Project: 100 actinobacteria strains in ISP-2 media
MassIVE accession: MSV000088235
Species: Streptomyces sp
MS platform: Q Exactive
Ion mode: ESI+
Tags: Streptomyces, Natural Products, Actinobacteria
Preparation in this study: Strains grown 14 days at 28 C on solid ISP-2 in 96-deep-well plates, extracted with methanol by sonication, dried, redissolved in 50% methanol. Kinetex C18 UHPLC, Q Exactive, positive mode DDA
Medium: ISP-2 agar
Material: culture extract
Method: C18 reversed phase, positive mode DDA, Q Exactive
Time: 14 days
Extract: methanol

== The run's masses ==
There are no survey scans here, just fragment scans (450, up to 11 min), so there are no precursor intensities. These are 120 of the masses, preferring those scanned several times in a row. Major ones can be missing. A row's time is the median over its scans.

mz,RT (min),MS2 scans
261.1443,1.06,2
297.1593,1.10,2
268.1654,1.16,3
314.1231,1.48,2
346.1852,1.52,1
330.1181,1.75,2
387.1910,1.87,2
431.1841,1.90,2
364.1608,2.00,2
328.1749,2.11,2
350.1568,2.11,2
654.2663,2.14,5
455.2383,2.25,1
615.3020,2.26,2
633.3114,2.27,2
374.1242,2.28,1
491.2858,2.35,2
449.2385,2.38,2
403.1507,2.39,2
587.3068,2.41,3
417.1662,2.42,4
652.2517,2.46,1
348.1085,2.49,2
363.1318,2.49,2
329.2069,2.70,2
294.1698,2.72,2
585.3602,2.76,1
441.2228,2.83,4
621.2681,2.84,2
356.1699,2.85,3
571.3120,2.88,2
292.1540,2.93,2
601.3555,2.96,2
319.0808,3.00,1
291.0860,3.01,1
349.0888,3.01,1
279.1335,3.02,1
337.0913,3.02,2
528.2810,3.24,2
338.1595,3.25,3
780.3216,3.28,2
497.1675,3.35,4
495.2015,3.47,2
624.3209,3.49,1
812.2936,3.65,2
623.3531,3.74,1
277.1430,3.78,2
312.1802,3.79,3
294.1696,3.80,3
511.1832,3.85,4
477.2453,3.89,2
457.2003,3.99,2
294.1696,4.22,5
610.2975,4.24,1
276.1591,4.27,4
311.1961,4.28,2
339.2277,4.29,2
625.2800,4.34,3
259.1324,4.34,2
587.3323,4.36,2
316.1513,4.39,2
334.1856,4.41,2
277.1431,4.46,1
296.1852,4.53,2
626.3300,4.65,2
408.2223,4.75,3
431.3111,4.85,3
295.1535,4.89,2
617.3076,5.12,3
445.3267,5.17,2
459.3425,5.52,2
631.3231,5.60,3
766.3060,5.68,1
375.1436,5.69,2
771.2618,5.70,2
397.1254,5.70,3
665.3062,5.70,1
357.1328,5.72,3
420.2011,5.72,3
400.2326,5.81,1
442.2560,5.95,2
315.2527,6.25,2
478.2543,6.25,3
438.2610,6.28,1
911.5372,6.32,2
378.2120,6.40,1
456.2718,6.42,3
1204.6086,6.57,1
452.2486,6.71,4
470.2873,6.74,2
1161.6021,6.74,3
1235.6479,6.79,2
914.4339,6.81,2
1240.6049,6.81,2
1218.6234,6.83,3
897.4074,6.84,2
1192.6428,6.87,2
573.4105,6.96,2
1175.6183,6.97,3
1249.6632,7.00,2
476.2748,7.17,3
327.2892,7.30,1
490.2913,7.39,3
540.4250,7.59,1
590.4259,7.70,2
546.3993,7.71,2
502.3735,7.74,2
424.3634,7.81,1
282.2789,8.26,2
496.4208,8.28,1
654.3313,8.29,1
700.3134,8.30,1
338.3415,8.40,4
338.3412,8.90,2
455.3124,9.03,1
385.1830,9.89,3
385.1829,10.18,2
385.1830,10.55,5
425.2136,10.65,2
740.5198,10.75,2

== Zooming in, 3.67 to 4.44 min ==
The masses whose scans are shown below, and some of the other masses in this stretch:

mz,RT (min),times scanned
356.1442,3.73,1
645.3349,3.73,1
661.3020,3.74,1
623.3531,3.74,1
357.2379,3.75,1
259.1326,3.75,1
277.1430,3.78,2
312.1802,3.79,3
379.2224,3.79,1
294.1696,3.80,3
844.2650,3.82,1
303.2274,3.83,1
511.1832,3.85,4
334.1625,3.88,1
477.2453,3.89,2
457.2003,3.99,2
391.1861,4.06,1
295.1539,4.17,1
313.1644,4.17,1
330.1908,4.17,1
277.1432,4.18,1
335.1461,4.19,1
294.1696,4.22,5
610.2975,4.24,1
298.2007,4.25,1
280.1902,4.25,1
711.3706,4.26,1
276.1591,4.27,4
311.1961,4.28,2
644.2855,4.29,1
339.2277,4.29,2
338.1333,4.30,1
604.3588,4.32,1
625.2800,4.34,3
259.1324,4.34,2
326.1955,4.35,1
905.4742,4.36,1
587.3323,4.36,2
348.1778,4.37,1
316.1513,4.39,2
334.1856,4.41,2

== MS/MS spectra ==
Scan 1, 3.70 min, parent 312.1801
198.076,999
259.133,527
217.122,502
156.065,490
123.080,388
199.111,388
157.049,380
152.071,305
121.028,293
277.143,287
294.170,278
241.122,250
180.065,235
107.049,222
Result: Composition C16H26NO5+; not identified further. Estimated probability 1.00.
Peak formulas, by exact mass: 107.049 C7H7O+; 121.028 C7H5O2+; 123.080 C8H11O+; 152.071 C8H10NO2+; 156.065 C7H10NO3+; 157.049 C7H9O4+; 180.065 C9H10NO3+; 198.076 C9H12NO4+; 199.111 C14H15O+; 217.122 C14H17O2+; 241.122 C16H17O2+; 259.133 C16H19O3+ (2 H2O + NH3 lost); 277.143 C16H21O4+ (H2O + NH3 lost); 294.170 C16H24NO4+ (H2O lost)

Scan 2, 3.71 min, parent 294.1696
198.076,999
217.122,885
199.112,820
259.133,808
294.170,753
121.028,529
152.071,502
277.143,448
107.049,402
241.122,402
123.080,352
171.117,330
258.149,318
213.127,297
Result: Composition C16H24NO4+; not identified further. Estimated probability 1.00.
Peak formulas, by exact mass: 107.049 C7H7O+; 121.028 C7H5O2+; 123.080 C8H11O+; 152.071 C8H10NO2+; 171.117 C13H15+; 198.076 C9H12NO4+ (C7H12 lost); 199.112 C14H15O+; 213.127 C15H17O+; 217.122 C14H17O2+ (C2H7NO2 lost); 241.122 C16H17O2+ (2 H2O + NH3 lost); 258.149 C16H20NO2+ (2 H2O lost); 259.133 C16H19O3+ (H2O + NH3 lost); 277.143 C16H21O4+ (NH3 lost); 294.170 C16H24NO4+ precursor

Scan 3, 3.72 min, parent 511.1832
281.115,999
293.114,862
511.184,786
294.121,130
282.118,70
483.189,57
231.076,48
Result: C26H23N8O4+; most likely C26H22N8O4 as [M+H]+. No structure assigned. Estimated probability 0.98. Class: Indoles and derivatives.
Peak formulas, by exact mass: 231.076 C12H11N2O3+; 281.115 C14H13N6O+; 293.114 C15H13N6O+; 294.121 C12H16N5O4+; 483.189 C25H23N8O3+ (CO lost); 511.184 C26H23N8O4+ precursor
Candidates for C26H22N8O4 [M+H]+, with the chance of each: Guanitrypmycin A2-1, Cn1c(C23CC4C(=O)NC(=Cc5ccc(O)cc5)C(=O)N4C2Nc2ccccc23)nc2c(=O)[nH]c(N)nc21 0.50; not listed 0.50

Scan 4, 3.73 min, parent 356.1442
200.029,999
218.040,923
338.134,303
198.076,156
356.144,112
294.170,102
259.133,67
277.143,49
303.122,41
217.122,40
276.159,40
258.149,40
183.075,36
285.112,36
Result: Losses from the precursor: H2O to 338.134. Ranked ion formulas (unconfirmed): C15H22N3O7+, score 0.28. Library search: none.

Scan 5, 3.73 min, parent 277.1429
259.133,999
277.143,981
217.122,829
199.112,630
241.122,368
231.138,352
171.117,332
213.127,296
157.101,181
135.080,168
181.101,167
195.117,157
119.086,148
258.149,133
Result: Composition C16H21O4+; not identified further. Estimated probability 1.00.
Peak formulas, by exact mass: 119.086 C9H11+; 135.080 C9H11O+; 157.101 C12H13+; 171.117 C13H15+; 181.101 C14H13+; 195.117 C15H15+; 199.112 C14H15O+ (C2H6O3 lost); 213.127 C15H17O+ (CH2O2 + H2O lost); 217.122 C14H17O2+ (C2H4O2 lost); 231.138 C15H19O2+ (CH2O2 lost); 241.122 C16H17O2+ (2 H2O lost); 259.133 C16H19O3+ (H2O lost); 277.143 C16H21O4+ precursor

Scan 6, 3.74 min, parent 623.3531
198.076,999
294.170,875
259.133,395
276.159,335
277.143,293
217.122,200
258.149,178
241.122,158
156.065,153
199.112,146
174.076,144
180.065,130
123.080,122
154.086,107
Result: Ion formula probably C32H51N2O10+. Estimated probability 0.56.
Peak formulas, by exact mass: 123.080 C8H11O+; 154.086 C8H12NO2+; 156.065 C7H10NO3+; 174.076 C7H12NO4+; 180.065 C9H10NO3+; 198.076 C9H12NO4+; 199.112 C14H15O+; 217.122 C14H17O2+; 241.122 C16H17O2+; 258.149 C16H20NO2+; 259.133 C16H19O3+; 276.159 C16H22NO3+; 277.143 C16H21O4+; 294.170 C16H24NO4+

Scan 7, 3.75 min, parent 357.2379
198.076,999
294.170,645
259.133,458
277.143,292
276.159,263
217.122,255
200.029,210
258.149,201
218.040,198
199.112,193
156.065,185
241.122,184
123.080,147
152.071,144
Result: Ion formula probably C18H33N2O5+. This scan alone may not settle the call. Estimated probability 0.65.
Peak formulas, by exact mass: 123.080 C8H11O+; 152.071 C8H10NO2+; 156.065 C7H10NO3+; 198.076 C9H12NO4+; 258.149 C16H20NO2+; 276.159 C16H22NO3+; 294.170 C16H24NO4+

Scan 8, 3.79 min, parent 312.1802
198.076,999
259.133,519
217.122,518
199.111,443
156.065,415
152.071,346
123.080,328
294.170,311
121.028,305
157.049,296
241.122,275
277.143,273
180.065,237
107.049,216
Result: Composition C16H26NO5+; not identified further. Estimated probability 1.00.
Peak formulas, by exact mass: 107.049 C7H7O+; 121.028 C7H5O2+; 123.080 C8H11O+; 152.071 C8H10NO2+; 156.065 C7H10NO3+; 157.049 C7H9O4+; 180.065 C9H10NO3+; 198.076 C9H12NO4+; 199.111 C14H15O+; 217.122 C14H17O2+; 241.122 C16H17O2+; 259.133 C16H19O3+ (2 H2O + NH3 lost); 277.143 C16H21O4+ (H2O + NH3 lost); 294.170 C16H24NO4+ (H2O lost)

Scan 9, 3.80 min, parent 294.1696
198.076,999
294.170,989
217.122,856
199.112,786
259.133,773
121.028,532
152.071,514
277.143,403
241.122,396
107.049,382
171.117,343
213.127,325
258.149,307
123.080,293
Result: Composition C16H24NO4+; not identified further. Estimated probability 1.00.
Peak formulas, by exact mass: 107.049 C7H7O+; 121.028 C7H5O2+; 123.080 C8H11O+; 152.071 C8H10NO2+; 171.117 C13H15+; 198.076 C9H12NO4+ (C7H12 lost); 199.112 C14H15O+; 213.127 C15H17O+; 217.122 C14H17O2+ (C2H7NO2 lost); 241.122 C16H17O2+ (2 H2O + NH3 lost); 258.149 C16H20NO2+ (2 H2O lost); 259.133 C16H19O3+ (H2O + NH3 lost); 277.143 C16H21O4+ (NH3 lost); 294.170 C16H24NO4+ precursor

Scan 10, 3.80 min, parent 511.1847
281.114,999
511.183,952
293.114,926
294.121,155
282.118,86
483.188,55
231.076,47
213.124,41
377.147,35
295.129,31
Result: C26H23N8O4+; most likely C26H22N8O4 as [M+H]+. No structure assigned. Estimated probability 0.98. Class: Indoles and derivatives.
Peak formulas, by exact mass: 231.076 C12H11N2O3+; 281.114 C14H13N6O+; 293.114 C15H13N6O+; 294.121 C12H16N5O4+; 483.188 C25H23N8O3+ (CO lost); 511.183 C26H23N8O4+ precursor
Candidates for C26H22N8O4 [M+H]+, with the chance of each: Guanitrypmycin A2-1, Cn1c(C23CC4C(=O)NC(=Cc5ccc(O)cc5)C(=O)N4C2Nc2ccccc23)nc2c(=O)[nH]c(N)nc21 0.50; not listed 0.50

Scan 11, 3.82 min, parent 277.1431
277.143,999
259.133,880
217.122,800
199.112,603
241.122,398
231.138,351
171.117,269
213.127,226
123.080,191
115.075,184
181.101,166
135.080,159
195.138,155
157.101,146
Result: Composition C16H21O4+; not identified further. Estimated probability 1.00.
Peak formulas, by exact mass: 115.075 C6H11O2+; 123.080 C8H11O+; 135.080 C9H11O+; 157.101 C12H13+; 171.117 C13H15+; 181.101 C14H13+; 195.138 C12H19O2+ (C4H2O2 lost); 199.112 C14H15O+ (C2H6O3 lost); 213.127 C15H17O+ (CH2O2 + H2O lost); 217.122 C14H17O2+ (C2H4O2 lost); 231.138 C15H19O2+ (CH2O2 lost); 241.122 C16H17O2+ (2 H2O lost); 259.133 C16H19O3+ (H2O lost); 277.143 C16H21O4+ precursor

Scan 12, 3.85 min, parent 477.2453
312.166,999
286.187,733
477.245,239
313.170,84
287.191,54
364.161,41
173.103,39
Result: C22H33N6O6+; most likely C22H32N6O6 as [M+H]+. No structure assigned. Estimated probability 0.82. Class: Carboxylic acids and derivatives.
Peak formulas, by exact mass: 286.187 C12H24N5O3+; 312.166 C13H22N5O4+; 364.161 C16H22N5O5+; 477.245 C22H33N6O6+ precursor

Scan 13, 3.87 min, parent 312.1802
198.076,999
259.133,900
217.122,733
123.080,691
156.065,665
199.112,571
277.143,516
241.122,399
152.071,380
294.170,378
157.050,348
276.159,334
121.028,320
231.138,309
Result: Composition C16H26NO5+; not identified further. Estimated probability 1.00.
Peak formulas, by exact mass: 121.028 C7H5O2+; 123.080 C8H11O+; 152.071 C8H10NO2+; 156.065 C7H10NO3+; 157.050 C7H9O4+; 198.076 C9H12NO4+; 199.112 C14H15O+; 217.122 C14H17O2+; 231.138 C15H19O2+; 241.122 C16H17O2+; 259.133 C16H19O3+ (2 H2O + NH3 lost); 276.159 C16H22NO3+ (2 H2O lost); 277.143 C16H21O4+ (H2O + NH3 lost); 294.170 C16H24NO4+ (H2O lost)

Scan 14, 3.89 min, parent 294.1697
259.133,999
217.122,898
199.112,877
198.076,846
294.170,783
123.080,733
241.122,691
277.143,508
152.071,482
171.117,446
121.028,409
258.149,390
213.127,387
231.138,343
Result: Composition C16H24NO4+; not identified further. Estimated probability 1.00.
Peak formulas, by exact mass: 121.028 C7H5O2+; 123.080 C8H11O+; 152.071 C8H10NO2+; 171.117 C13H15+; 198.076 C9H12NO4+ (C7H12 lost); 199.112 C14H15O+; 213.127 C15H17O+; 217.122 C14H17O2+ (C2H7NO2 lost); 231.138 C15H19O2+ (CH5NO2 lost); 241.122 C16H17O2+ (2 H2O + NH3 lost); 258.149 C16H20NO2+ (2 H2O lost); 259.133 C16H19O3+ (H2O + NH3 lost); 277.143 C16H21O4+ (NH3 lost); 294.170 C16H24NO4+ precursor

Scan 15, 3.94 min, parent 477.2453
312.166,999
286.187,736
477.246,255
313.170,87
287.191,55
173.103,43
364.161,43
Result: C22H33N6O6+; most likely C22H32N6O6 as [M+H]+. No structure assigned. Estimated probability 0.82. Class: Carboxylic acids and derivatives.
Peak formulas, by exact mass: 173.103 C6H13N4O2+; 286.187 C12H24N5O3+; 312.166 C13H22N5O4+; 364.161 C16H22N5O5+; 477.246 C22H33N6O6+ precursor

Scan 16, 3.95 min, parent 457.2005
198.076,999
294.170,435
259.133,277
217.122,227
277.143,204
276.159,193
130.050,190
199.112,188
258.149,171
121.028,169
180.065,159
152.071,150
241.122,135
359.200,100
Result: C21H33N2O7S+; most likely C21H32N2O7S as [M+H]+. No structure assigned. Estimated probability 0.76.
Peak formulas, by exact mass: 121.028 C7H5O2+; 130.050 C5H8NO3+; 152.071 C8H10NO2+; 180.065 C9H10NO3+; 198.076 C9H12NO4+; 199.112 C14H15O+; 217.122 C14H17O2+; 258.149 C16H20NO2+; 259.133 C16H19O3+; 276.159 C16H22NO3+; 277.143 C16H21O4+; 294.170 C16H24NO4+; 359.200 C17H31N2O4S+ (C4H2O3 lost)

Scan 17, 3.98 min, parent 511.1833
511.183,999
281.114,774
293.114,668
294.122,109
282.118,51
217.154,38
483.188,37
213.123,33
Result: C26H23N8O4+; most likely C26H22N8O4 as [M+H]+. No structure assigned. Estimated probability 0.98. Class: Indoles and derivatives.
Peak formulas, by exact mass: 281.114 C14H13N6O+; 293.114 C15H13N6O+; 294.122 C15H14N6O+•; 483.188 C25H23N8O3+ (CO lost); 511.183 C26H23N8O4+ precursor
Candidates for C26H22N8O4 [M+H]+, with the chance of each: Guanitrypmycin A2-1, Cn1c(C23CC4C(=O)NC(=Cc5ccc(O)cc5)C(=O)N4C2Nc2ccccc23)nc2c(=O)[nH]c(N)nc21 0.50; not listed 0.50

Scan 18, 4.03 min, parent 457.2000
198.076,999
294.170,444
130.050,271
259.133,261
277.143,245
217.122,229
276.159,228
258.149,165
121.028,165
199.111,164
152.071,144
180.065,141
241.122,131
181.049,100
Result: C21H33N2O7S+; most likely C21H32N2O7S as [M+H]+. No structure assigned. Estimated probability 0.76.
Peak formulas, by exact mass: 121.028 C7H5O2+; 130.050 C5H8NO3+; 152.071 C8H10NO2+; 180.065 C9H10NO3+; 181.049 C9H9O4+; 198.076 C9H12NO4+; 199.111 C14H15O+; 217.122 C14H17O2+; 258.149 C16H20NO2+; 259.133 C16H19O3+; 276.159 C16H22NO3+; 277.143 C16H21O4+; 294.170 C16H24NO4+

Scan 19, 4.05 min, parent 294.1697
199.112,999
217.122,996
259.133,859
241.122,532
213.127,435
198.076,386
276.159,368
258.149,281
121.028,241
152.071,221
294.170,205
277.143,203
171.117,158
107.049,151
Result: Composition C16H24NO4+; not identified further. Estimated probability 1.00.
Peak formulas, by exact mass: 107.049 C7H7O+; 121.028 C7H5O2+; 152.071 C8H10NO2+; 171.117 C13H15+; 198.076 C9H12NO4+ (C7H12 lost); 199.112 C14H15O+; 213.127 C15H17O+; 217.122 C14H17O2+ (C2H7NO2 lost); 241.122 C16H17O2+ (2 H2O + NH3 lost); 258.149 C16H20NO2+ (2 H2O lost); 259.133 C16H19O3+ (H2O + NH3 lost); 276.159 C16H22NO3+ (H2O lost); 277.143 C16H21O4+ (NH3 lost); 294.170 C16H24NO4+ precursor

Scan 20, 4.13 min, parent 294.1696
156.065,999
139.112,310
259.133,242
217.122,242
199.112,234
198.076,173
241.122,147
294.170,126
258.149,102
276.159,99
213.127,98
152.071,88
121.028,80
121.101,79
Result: Composition C16H24NO4+; not identified further. Estimated probability 1.00.
Peak formulas, by exact mass: 121.028 C7H5O2+; 121.101 C9H13+; 139.112 C9H15O+; 152.071 C8H10NO2+; 156.065 C7H10NO3+; 198.076 C9H12NO4+ (C7H12 lost); 199.112 C14H15O+; 213.127 C15H17O+; 217.122 C14H17O2+ (C2H7NO2 lost); 241.122 C16H17O2+ (2 H2O + NH3 lost); 258.149 C16H20NO2+ (2 H2O lost); 259.133 C16H19O3+ (H2O + NH3 lost); 276.159 C16H22NO3+ (H2O lost); 294.170 C16H24NO4+ precursor

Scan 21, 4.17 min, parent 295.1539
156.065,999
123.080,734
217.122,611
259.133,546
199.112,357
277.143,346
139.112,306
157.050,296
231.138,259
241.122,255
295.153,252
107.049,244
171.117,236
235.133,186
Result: C16H23O5+; most likely C16H22O5 as [M+H]+. No structure assigned. Estimated probability 0.95.
Peak formulas, by exact mass: 107.049 C7H7O+; 123.080 C8H11O+; 139.112 C9H15O+; 157.050 C7H9O4+; 171.117 C13H15+; 199.112 C14H15O+; 217.122 C14H17O2+ (C2H6O3 lost); 231.138 C15H19O2+ (CH2O2 + H2O lost); 235.133 C14H19O3+ (C2H4O2 lost); 241.122 C16H17O2+ (3 H2O lost); 259.133 C16H19O3+ (2 H2O lost); 277.143 C16H21O4+ (H2O lost); 295.153 C16H23O5+ precursor

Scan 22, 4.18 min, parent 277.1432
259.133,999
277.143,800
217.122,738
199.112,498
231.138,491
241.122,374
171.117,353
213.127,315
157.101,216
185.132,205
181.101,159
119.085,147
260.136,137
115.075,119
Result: Elutes with scan 21, and the two masses fit one molecule, C16H22O5, as [M+H]+ there and [M+H-H2O]+ here. That would make the ion C16H21O4+.
Peak formulas, by exact mass: 115.075 C6H11O2+; 119.085 C9H11+; 157.101 C12H13+; 171.117 C13H15+; 181.101 C14H13+; 185.132 C14H17+ (C2H4O4 lost); 199.112 C14H15O+ (C2H6O3 lost); 213.127 C15H17O+ (CH2O2 + H2O lost); 217.122 C14H17O2+ (C2H4O2 lost); 231.138 C15H19O2+ (CH2O2 lost); 241.122 C16H17O2+ (2 H2O lost); 259.133 C16H19O3+ (H2O lost); 277.143 C16H21O4+ precursor

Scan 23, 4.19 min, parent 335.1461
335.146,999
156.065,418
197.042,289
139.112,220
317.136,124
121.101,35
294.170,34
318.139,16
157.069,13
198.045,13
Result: Losses from the precursor: H2O to 317.136. By mass alone: 121.101 C9H13+. Ranked ion formulas (unconfirmed): C14H27N2O3S2+, score 0.20. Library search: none.

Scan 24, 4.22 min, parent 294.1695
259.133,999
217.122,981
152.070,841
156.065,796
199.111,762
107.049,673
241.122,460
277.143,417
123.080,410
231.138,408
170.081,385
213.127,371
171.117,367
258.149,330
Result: Composition C16H24NO4+; not identified further. Estimated probability 1.00.
Peak formulas, by exact mass: 107.049 C7H7O+; 123.080 C8H11O+; 152.070 C8H10NO2+; 156.065 C7H10NO3+; 170.081 C8H12NO3+; 171.117 C13H15+; 199.111 C14H15O+; 213.127 C15H17O+; 217.122 C14H17O2+ (C2H7NO2 lost); 231.138 C15H19O2+ (CH5NO2 lost); 241.122 C16H17O2+ (2 H2O + NH3 lost); 258.149 C16H20NO2+ (2 H2O lost); 259.133 C16H19O3+ (H2O + NH3 lost); 277.143 C16H21O4+ (NH3 lost)

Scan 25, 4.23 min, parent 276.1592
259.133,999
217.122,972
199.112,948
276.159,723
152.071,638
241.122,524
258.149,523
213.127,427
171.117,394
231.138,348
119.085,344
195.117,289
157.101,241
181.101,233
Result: Composition C16H22NO3+; not identified further. Estimated probability 1.00.
Peak formulas, by exact mass: 119.085 C9H11+; 152.071 C8H10NO2+; 157.101 C12H13+; 171.117 C13H15+; 181.101 C14H13+; 195.117 C15H15+; 199.112 C14H15O+ (C2H7NO2 lost); 213.127 C15H17O+ (CH5NO2 lost); 217.122 C14H17O2+ (C2H5NO lost); 231.138 C15H19O2+ (CH3NO lost); 241.122 C16H17O2+ (H2O + NH3 lost); 258.149 C16H20NO2+ (H2O lost); 259.133 C16H19O3+ (NH3 lost); 276.159 C16H22NO3+ precursor

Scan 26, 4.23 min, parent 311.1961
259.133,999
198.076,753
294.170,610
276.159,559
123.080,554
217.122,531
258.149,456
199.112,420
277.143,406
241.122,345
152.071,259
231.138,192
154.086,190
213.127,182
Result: C16H27N2O4+; most likely C16H23NO4 as [M+NH4]+. No structure assigned. Estimated probability 0.99.
Peak formulas, by exact mass: 123.080 C8H11O+; 152.071 C8H10NO2+; 154.086 C8H12NO2+; 198.076 C9H12NO4+; 199.112 C14H15O+; 213.127 C15H17O+; 217.122 C14H17O2+; 231.138 C15H19O2+; 258.149 C16H20NO2+ (2 H2O + NH3 lost); 276.159 C16H22NO3+ (H2O + NH3 lost); 294.170 C16H24NO4+ (NH3 lost)
Candidates for C16H23NO4 [M+NH4]+, with the chance of each: Streptimidone, C=CC(C)=CC(C)C(=O)CC(O)CC1CC(=O)NC(=O)C1 0.10; C=CC(C)=CC(C)C(=O)C=CCC(CC(N)=O)CC(=O)O 0.04; not listed 0.86

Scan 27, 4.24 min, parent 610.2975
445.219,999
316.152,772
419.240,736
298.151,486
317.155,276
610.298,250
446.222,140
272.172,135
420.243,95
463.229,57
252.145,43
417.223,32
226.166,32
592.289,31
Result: Ranked ion formulas (unconfirmed): C29H44N3O11+, score 0.15. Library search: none.

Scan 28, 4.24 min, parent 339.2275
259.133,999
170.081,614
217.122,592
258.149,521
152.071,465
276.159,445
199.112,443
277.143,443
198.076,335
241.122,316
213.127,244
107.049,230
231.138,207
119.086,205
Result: By mass alone: 119.086 C9H11+. Ranked ion formulas (unconfirmed): C18H31N2O4+, score 0.08. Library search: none.

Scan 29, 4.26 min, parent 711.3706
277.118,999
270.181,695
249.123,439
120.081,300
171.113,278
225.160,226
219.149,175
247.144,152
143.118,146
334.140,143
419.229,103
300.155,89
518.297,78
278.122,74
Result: Ion formula probably C36H51N6O9+. Estimated probability 0.62.
Peak formulas, by exact mass: 120.081 C8H10N+; 143.118 C7H15N2O+; 171.113 C8H15N2O2+; 219.149 C13H19N2O+; 225.160 C12H21N2O2+; 247.144 C14H19N2O2+; 249.123 C13H17N2O3+; 270.181 C13H24N3O3+; 300.155 C13H22N3O5+; 334.140 C16H20N3O5+; 518.297 C26H40N5O6+
Candidates for C36H50N6O9 [M+H]+, with the chance of each: CC(=O)NC(CCCCN)C(=O)NC(C(=O)NC(CCC(=O)O)C(=O)NC(Cc1ccccc1)C(=O)NC(Cc1ccccc1)C(=O)O)C(C)C (in silico) 0.08; CC(=O)NCCCCC(NC(=O)C(N)Cc1ccccc1)C(=O)NC(CCC(=O)O)C(=O)NC(Cc1ccccc1)C(=O)NC(C(=O)O)C(C)C (in silico) 0.05; not listed 0.87

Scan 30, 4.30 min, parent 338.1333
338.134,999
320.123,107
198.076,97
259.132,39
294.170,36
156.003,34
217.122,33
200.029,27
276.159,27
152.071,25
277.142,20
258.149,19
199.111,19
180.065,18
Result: Appears at about the same time as scan 26, and together they fit one molecule, C16H23NO4, as [M+NH4]+ there and [M+2Na-H]+ here. Without that clue: Losses from the precursor: H2O to 320.123. By mass alone: 152.071 C8H10NO2+. Ranked ion formulas (unconfirmed): C15H20N3O6+, score 0.20. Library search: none.

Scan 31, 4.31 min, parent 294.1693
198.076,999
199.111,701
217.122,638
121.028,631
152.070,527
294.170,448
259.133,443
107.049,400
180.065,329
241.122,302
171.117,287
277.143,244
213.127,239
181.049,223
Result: Comes out with scan 26, and the two masses fit one molecule, C16H23NO4, as [M+NH4]+ there and [M+H]+ here. The ion is then C16H24NO4+.
Peak formulas, by exact mass: 107.049 C7H7O+; 121.028 C7H5O2+; 152.070 C8H10NO2+; 171.117 C13H15+; 180.065 C9H10NO3+; 181.049 C9H9O4+; 198.076 C9H12NO4+ (C7H12 lost); 199.111 C14H15O+; 213.127 C15H17O+; 217.122 C14H17O2+ (C2H7NO2 lost); 241.122 C16H17O2+ (2 H2O + NH3 lost); 259.133 C16H19O3+ (H2O + NH3 lost); 277.143 C16H21O4+ (NH3 lost); 294.170 C16H24NO4+ precursor

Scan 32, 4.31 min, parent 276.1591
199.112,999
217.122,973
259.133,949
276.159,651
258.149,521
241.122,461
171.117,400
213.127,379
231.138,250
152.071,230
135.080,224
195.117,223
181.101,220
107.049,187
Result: Appears at about the same time as scan 26, and the two masses fit one molecule, C16H23NO4, as [M+NH4]+ there and [M+H-H2O]+ here. The ion is then C16H22NO3+.
Peak formulas, by exact mass: 107.049 C7H7O+; 135.080 C9H11O+; 152.071 C8H10NO2+; 171.117 C13H15+; 181.101 C14H13+; 195.117 C15H15+; 199.112 C14H15O+ (C2H7NO2 lost); 213.127 C15H17O+ (CH5NO2 lost); 217.122 C14H17O2+ (C2H5NO lost); 231.138 C15H19O2+ (CH3NO lost); 241.122 C16H17O2+ (H2O + NH3 lost); 258.149 C16H20NO2+ (H2O lost); 259.133 C16H19O3+ (NH3 lost); 276.159 C16H22NO3+ precursor

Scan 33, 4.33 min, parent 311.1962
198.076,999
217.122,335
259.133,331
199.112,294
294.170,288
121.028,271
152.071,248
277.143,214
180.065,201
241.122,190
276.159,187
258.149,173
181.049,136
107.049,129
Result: C16H27N2O4+; most likely C16H23NO4 as [M+NH4]+. No structure assigned. Estimated probability 0.98.
Peak formulas, by exact mass: 107.049 C7H7O+; 121.028 C7H5O2+; 152.071 C8H10NO2+; 180.065 C9H10NO3+; 181.049 C9H9O4+; 198.076 C9H12NO4+; 199.112 C14H15O+; 217.122 C14H17O2+; 258.149 C16H20NO2+ (2 H2O + NH3 lost); 276.159 C16H22NO3+ (H2O + NH3 lost); 294.170 C16H24NO4+ (NH3 lost)
Candidates for C16H23NO4 [M+NH4]+, with the chance of each: Streptimidone, C=CC(C)=CC(C)C(=O)CC(O)CC1CC(=O)NC(=O)C1 0.10; C=CC(C)=CC(C)C(=O)C=CCC(CC(N)=O)CC(=O)O 0.04; not listed 0.86

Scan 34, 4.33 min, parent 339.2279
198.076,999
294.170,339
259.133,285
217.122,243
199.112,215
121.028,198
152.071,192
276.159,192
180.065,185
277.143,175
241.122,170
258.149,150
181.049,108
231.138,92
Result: Losses from the precursor: C2H7N to 294.170. Formula: undetermined. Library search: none.

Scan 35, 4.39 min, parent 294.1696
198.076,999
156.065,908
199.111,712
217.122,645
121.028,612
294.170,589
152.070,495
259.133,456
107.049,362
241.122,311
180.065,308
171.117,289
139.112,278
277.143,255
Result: Appears at about the same time as scan 26, and together they fit one molecule, C16H23NO4, as [M+NH4]+ there and [M+H]+ here. The ion is then C16H24NO4+.
Peak formulas, by exact mass: 107.049 C7H7O+; 121.028 C7H5O2+; 139.112 C9H15O+; 152.070 C8H10NO2+; 156.065 C7H10NO3+; 171.117 C13H15+; 180.065 C9H10NO3+; 198.076 C9H12NO4+ (C7H12 lost); 199.111 C14H15O+; 217.122 C14H17O2+ (C2H7NO2 lost); 241.122 C16H17O2+ (2 H2O + NH3 lost); 259.133 C16H19O3+ (H2O + NH3 lost); 277.143 C16H21O4+ (NH3 lost); 294.170 C16H24NO4+ precursor

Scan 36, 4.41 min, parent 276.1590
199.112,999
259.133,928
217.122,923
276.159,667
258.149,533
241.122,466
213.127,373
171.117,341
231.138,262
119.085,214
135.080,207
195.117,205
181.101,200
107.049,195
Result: Appears at about the same time as scan 26, and together they fit one molecule, C16H23NO4, as [M+NH4]+ there and [M+H-H2O]+ here. The ion is then C16H22NO3+.
Peak formulas, by exact mass: 107.049 C7H7O+; 119.085 C9H11+; 135.080 C9H11O+; 171.117 C13H15+; 181.101 C14H13+; 195.117 C15H15+; 199.112 C14H15O+ (C2H7NO2 lost); 213.127 C15H17O+ (CH5NO2 lost); 217.122 C14H17O2+ (C2H5NO lost); 231.138 C15H19O2+ (CH3NO lost); 241.122 C16H17O2+ (H2O + NH3 lost); 258.149 C16H20NO2+ (H2O lost); 259.133 C16H19O3+ (NH3 lost); 276.159 C16H22NO3+ precursor

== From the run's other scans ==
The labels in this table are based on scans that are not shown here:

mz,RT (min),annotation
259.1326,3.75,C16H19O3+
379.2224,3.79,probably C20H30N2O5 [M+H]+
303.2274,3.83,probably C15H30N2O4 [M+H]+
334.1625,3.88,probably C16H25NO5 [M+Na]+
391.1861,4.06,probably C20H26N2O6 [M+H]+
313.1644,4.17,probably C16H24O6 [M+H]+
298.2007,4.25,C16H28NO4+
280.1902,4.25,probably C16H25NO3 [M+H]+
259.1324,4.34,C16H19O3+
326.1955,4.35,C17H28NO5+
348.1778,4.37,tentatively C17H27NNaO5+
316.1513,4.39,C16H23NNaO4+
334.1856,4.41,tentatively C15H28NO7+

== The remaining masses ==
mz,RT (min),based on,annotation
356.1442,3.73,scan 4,unknown
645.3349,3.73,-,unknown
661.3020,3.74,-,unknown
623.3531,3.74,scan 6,tentatively C32H51N2O10+
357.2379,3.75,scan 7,tentatively C18H33N2O5+
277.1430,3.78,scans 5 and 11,C16H21O4+
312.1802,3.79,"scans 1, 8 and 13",C16H26NO5+
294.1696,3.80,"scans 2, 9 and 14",C16H24NO4+
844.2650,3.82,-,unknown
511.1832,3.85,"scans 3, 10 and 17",probably C26H22N8O4 [M+H]+
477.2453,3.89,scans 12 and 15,probably C22H32N6O6 [M+H]+
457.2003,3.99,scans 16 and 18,probably C21H32N2O7S [M+H]+
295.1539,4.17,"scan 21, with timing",probably [M+H-H2O]+ of the molecule that gives 313.1644 (C16H24O6)
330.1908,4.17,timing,probably [M+NH4]+ of the molecule that gives 313.1644 (C16H24O6)
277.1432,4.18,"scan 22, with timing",probably [M+H-2H2O]+ of the molecule that gives 313.1644 (C16H24O6)
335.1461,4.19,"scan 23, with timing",probably [M+Na]+ of the molecule that gives 313.1644 (C16H24O6)
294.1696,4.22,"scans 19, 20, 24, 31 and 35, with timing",probably [M+H]+ of the molecule that gives 311.1961 (C16H23NO4)
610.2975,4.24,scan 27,unknown
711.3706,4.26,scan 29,tentatively C36H51N6O9+
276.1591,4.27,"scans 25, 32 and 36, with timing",probably [M+H-H2O]+ of the molecule that gives 311.1961 (C16H23NO4)
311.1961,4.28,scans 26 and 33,probably C16H23NO4 [M+NH4]+
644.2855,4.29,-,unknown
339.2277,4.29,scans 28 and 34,unknown
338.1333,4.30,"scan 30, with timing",probably [M+2Na-H]+ of the molecule that gives 311.1961 (C16H23NO4)
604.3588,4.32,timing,probably [2M+NH4]+ of the molecule that gives 311.1961 (C16H23NO4)
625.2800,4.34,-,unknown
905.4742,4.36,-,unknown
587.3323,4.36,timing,probably [2M+H]+ of the molecule that gives 311.1961 (C16H23NO4)

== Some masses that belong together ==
- At 4.17 min, 5 masses probably come from one molecule, C16H24O6: 313.1644 [M+H]+, 335.1461 [M+Na]+, 330.1908 [M+NH4]+, 295.1539 [M+H-H2O]+ and 277.1432 [M+H-2H2O]+.
- At 4.28 min, 6 masses probably come from one molecule, C16H23NO4: 311.1961 [M+NH4]+, 294.1696 [M+H]+, 276.1591 [M+H-H2O]+, 338.1333 [M+2Na-H]+, 587.3323 [2M+H]+ and 604.3588 [2M+NH4]+.